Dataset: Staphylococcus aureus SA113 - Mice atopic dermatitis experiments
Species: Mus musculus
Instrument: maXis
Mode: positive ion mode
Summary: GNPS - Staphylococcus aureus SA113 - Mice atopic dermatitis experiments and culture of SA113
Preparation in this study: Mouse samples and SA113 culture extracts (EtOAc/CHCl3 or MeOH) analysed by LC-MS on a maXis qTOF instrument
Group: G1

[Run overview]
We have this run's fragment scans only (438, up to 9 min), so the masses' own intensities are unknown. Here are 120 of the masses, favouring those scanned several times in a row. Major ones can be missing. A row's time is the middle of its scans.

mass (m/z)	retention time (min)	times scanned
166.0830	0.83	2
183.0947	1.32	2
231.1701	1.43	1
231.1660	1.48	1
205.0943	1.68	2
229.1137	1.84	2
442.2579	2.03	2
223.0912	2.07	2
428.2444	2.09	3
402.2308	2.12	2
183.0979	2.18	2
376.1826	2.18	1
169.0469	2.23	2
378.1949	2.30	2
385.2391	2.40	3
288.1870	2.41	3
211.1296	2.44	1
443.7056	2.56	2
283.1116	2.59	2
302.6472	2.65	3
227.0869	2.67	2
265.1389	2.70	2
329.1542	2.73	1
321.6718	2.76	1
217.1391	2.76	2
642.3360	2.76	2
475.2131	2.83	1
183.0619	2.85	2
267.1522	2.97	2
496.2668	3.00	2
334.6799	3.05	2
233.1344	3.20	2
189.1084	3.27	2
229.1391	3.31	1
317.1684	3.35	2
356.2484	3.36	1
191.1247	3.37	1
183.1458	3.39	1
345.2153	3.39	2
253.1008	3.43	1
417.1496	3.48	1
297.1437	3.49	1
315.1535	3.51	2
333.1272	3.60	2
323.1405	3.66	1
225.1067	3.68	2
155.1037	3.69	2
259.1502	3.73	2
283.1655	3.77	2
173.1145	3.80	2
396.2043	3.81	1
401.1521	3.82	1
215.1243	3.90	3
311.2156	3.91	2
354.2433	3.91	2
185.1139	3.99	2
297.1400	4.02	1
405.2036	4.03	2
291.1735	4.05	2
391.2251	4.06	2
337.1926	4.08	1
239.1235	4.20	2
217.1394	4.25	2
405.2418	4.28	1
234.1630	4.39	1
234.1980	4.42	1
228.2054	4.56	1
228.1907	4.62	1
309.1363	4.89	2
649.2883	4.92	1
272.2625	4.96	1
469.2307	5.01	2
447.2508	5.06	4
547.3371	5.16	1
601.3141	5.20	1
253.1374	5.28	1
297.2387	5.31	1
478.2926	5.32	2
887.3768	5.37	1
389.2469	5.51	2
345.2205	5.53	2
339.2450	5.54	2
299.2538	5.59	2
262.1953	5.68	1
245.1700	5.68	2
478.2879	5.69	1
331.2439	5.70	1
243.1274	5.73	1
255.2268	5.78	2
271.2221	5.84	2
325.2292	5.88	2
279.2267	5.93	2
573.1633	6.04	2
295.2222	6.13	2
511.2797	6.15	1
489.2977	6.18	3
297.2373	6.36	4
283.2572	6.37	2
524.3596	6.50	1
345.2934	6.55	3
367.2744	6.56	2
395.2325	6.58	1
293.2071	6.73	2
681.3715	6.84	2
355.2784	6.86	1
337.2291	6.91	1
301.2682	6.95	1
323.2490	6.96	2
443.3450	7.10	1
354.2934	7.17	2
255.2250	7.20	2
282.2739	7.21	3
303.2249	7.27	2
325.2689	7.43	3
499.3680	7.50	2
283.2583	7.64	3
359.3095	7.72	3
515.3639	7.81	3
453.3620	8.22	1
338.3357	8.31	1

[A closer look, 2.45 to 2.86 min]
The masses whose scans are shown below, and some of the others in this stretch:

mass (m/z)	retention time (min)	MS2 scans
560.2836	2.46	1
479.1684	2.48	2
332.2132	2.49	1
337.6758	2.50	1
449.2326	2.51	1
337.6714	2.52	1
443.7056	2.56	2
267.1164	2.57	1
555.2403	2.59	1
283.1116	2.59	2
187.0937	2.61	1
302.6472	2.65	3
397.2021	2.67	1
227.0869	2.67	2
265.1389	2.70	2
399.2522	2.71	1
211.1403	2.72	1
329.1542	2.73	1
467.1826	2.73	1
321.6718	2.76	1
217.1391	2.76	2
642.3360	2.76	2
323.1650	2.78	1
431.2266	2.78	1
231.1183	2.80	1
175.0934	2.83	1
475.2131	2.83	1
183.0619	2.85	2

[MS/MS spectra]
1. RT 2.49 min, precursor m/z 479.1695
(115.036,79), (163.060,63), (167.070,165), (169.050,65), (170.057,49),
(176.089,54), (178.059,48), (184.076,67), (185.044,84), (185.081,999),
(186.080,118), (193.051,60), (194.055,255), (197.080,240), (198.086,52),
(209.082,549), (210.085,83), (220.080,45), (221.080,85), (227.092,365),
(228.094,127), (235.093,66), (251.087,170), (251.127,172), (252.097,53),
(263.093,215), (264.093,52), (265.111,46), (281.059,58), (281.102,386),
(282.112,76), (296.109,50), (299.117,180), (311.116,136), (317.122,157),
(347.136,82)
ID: Likely Kelampayoside A, COc1cc(OC2OC(COC3OCC(O)(CO)C3O)C(O)C(O)C2O)cc(OC)c1OC or a close isomer (C20H30O13, [M+H]+). Likely class: Organooxygen compounds.
Peak assignments:
163.060: C6H11O5+
167.070: C9H11O3+
169.050: C8H9O4+
185.044: C8H9O5+
185.081: C9H13O4+
193.051: C10H9O4+
197.080: C10H13O4+
209.082: C11H13O4+
221.080: C12H13O4+
227.092: C11H15O5+
251.127: C14H19O4+
263.093: C14H15O5+
281.102: C14H17O6+
311.116: C15H19O7+
317.122: C14H21O8+
347.136: C15H23O9+
Ranked candidates for C20H30O13 [M+H]+:
Kelampayoside A, COc1cc(OC2OC(COC3OCC(O)(CO)C3O)C(O)C(O)C2O)cc(OC)c1OC 24%
COc1cc(OC2OC(COC3OCC(O)C(O)C3O)C(O)C(O)C2O)cc(OC)c1OC 3%
something else 73%

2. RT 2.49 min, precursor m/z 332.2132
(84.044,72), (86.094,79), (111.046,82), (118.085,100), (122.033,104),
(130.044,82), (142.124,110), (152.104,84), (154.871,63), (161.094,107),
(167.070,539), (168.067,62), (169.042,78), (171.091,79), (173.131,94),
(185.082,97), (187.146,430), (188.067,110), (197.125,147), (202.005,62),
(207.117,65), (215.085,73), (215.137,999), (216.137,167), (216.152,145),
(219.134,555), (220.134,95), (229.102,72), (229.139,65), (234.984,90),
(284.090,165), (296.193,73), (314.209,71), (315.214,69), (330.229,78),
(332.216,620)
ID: Low-mass fragments fit 118.085 C5H12NO2+.

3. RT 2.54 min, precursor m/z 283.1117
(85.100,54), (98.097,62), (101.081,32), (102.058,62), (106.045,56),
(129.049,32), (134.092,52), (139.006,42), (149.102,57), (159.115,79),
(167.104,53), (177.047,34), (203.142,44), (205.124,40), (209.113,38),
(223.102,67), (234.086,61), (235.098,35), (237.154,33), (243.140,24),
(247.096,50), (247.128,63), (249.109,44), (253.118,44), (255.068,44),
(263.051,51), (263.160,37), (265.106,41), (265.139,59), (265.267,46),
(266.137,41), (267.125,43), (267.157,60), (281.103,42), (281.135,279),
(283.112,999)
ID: Precursor loses C2H2O3 to 209.113. Low-mass fragments fit 101.081 C3H9N4+, 98.097 C6H12N+, 85.100 C6H13+.

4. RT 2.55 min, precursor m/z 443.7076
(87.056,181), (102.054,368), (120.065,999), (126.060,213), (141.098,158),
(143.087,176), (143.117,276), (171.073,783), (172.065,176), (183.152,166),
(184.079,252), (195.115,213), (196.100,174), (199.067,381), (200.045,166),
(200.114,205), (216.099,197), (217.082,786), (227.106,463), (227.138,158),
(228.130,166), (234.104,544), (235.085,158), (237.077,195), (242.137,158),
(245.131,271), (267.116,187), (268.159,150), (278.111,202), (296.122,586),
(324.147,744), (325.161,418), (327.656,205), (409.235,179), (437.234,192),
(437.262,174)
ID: Low-mass fragments fit 120.065 C4H10NO3+, 102.054 C4H8NO2+, 87.056 C3H7N2O+.

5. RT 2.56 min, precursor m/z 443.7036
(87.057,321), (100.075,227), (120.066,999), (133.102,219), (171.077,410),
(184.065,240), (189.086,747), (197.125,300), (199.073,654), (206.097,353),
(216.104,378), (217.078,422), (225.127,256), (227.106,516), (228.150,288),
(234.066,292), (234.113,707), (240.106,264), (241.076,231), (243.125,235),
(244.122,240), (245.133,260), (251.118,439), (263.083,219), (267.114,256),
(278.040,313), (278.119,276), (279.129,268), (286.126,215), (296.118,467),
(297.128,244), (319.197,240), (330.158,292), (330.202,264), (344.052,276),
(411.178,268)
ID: Low-mass fragments fit 133.102 C10H13+, 87.057 C3H7N2O+.

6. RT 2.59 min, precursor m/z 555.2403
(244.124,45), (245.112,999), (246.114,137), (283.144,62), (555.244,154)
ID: Likely formula C28H34N4O8 ([M+H]+, ion C28H35N4O8+).
Peak assignments:
283.144: C17H19N2O2+
555.244: C28H35N4O8+ precursor
Ranked candidates for C28H34N4O8 [M+H]+:
NC(Cc1ccccc1)C(=O)NC(Cc1ccc(O)cc1)C(=O)N1CCCC1C(=O)NC(CCC(=O)O)C(=O)O (in silico) 20%
NC(Cc1ccc(O)cc1)C(=O)NC(Cc1ccccc1)C(=O)N1CCCC1C(=O)NC(CCC(=O)O)C(=O)O (in silico) 3%
something else 77%

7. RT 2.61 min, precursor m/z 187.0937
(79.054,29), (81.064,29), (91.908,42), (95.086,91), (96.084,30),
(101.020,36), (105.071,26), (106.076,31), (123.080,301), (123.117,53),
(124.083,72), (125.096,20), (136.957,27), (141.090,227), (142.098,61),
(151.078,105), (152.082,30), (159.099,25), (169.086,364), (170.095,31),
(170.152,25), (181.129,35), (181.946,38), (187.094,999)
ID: Precursor loses H2O to 169.086, CH2O2 to 141.090, CH2O2 + H2O to 123.080.

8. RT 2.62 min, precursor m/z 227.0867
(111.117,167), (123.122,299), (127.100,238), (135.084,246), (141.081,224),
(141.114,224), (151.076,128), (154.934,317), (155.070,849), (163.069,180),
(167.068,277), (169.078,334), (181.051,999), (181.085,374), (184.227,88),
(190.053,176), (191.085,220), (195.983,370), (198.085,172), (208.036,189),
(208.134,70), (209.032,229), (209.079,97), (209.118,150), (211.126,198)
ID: Precursor loses C2H4O2 to 167.068. Low-mass fragments fit 111.117 C8H15+.

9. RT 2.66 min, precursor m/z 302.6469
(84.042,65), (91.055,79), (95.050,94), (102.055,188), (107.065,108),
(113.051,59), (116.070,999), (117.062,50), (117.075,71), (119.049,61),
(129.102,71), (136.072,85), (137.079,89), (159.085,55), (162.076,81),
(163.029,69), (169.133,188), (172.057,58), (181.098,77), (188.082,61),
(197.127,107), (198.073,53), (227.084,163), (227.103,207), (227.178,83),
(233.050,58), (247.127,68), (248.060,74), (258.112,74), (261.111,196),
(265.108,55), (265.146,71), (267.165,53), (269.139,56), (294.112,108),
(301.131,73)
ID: Low-mass fragments fit 102.055 C4H8NO2+, 91.055 C7H7+.

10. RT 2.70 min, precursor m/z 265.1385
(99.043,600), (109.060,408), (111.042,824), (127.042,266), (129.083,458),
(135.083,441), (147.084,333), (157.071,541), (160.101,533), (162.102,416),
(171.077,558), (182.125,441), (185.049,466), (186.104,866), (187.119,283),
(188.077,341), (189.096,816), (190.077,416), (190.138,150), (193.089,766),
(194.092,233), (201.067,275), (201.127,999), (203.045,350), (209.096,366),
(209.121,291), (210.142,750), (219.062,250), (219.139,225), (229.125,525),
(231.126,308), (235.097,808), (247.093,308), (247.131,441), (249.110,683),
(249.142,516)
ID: Precursor loses H2O to 247.131.

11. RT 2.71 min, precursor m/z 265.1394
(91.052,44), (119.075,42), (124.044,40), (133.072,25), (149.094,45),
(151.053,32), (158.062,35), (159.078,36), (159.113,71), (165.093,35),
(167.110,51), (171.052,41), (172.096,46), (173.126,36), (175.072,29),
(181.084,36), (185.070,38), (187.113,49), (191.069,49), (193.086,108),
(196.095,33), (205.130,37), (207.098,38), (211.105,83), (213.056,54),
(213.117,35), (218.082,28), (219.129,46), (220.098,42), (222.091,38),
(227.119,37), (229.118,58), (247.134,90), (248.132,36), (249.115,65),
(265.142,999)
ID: Best ion formula, uncertain: C15H21O4+.

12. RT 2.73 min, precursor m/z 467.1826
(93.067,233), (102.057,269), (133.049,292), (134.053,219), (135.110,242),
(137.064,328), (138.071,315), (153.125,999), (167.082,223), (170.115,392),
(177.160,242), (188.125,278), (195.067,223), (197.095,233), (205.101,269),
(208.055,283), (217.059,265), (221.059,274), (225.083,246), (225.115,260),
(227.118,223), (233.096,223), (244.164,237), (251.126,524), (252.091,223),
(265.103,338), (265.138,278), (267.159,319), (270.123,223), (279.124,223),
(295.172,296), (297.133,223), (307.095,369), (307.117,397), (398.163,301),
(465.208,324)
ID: Tentatively dihydrophaseic acid 4-O-glucoside, CC(C=CC1(O)C2(C)COC1(C)CC(OC1OC(CO)C(O)C(O)C1O)C2)=CC(=O)O or a related isomer (C21H32O10, [M+Na]+). This ion alone may not settle the call.
Peak assignments:
133.049: C5H9O4+
153.125: C8H18NaO+
195.067: C10H11O4+
265.103: C12H18NaO5+
295.172: C20H23O2+

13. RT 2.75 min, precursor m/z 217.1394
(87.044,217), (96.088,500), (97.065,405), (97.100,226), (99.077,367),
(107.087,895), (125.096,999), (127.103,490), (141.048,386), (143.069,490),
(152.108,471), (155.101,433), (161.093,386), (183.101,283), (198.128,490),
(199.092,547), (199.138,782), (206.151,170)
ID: Unassigned.

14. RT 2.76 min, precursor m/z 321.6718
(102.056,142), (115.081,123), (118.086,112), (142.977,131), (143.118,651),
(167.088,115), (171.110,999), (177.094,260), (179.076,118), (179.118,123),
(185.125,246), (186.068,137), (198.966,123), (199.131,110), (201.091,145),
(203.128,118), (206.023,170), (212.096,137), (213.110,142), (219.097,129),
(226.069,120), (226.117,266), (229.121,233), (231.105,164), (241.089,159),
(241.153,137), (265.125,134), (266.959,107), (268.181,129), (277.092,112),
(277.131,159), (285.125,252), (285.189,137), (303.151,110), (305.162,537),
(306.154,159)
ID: Low-mass fragments fit 118.086 C5H12NO2+, 102.056 C4H8NO2+.

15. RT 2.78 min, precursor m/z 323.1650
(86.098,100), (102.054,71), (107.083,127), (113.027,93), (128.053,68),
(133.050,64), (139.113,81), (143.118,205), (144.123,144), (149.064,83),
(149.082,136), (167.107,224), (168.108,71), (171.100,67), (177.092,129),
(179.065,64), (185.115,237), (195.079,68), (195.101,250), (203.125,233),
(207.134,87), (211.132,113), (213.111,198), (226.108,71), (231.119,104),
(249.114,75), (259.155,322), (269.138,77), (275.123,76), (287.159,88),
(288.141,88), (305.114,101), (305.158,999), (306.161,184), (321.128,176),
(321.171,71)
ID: Precursor loses H2O to 305.158. Low-mass fragments fit 102.054 C4H8NO2+, 86.098 C5H12N+.

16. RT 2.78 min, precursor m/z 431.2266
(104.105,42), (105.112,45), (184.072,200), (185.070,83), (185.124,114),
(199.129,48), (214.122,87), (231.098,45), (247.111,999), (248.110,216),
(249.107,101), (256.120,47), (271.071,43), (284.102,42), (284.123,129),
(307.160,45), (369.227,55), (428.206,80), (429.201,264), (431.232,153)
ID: No confident match or formula.

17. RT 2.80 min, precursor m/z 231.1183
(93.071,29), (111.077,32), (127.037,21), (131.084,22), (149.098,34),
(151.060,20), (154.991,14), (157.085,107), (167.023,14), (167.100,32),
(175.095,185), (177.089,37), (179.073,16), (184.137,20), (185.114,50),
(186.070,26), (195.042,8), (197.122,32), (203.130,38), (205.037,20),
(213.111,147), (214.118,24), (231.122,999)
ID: Precursor loses H2O to 213.111, CH2O2 to 185.114, 3 H2O to 177.089. Low-mass fragments fit 93.071 C7H9+.

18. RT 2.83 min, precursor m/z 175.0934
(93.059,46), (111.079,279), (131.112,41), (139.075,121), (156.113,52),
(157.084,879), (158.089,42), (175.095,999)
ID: The ion is C8H15O4+. This scan alone may not settle the call.

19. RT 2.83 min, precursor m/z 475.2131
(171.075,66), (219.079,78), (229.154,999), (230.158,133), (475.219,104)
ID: The ion is C20H35N4O7S+.
Peak assignments:
229.154: C11H21N2O3+
475.219: C20H35N4O7S+ precursor

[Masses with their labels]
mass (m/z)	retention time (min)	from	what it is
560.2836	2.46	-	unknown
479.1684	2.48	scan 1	likely Kelampayoside A or an isomer, C20H30O13 [M+H]+
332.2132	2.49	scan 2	unknown
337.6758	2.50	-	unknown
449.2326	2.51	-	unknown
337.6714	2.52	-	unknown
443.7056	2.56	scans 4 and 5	unknown
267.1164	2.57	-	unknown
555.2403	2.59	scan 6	probably C28H34N4O8 [M+H]+
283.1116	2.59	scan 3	unknown
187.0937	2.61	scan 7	unknown
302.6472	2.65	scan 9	unknown
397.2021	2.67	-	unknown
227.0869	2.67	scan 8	unknown
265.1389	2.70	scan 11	tentatively C15H21O4+
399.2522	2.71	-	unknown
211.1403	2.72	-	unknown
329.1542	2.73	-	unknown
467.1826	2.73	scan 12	tentatively dihydrophaseic acid 4-O-glucoside or an isomer, C21H32O10 [M+Na]+
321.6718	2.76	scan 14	unknown
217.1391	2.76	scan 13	unknown
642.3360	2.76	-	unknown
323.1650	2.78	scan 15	unknown
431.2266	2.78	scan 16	unknown
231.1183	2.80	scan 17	unknown
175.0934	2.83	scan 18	probably C8H15O4+
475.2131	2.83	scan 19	C20H35N4O7S+
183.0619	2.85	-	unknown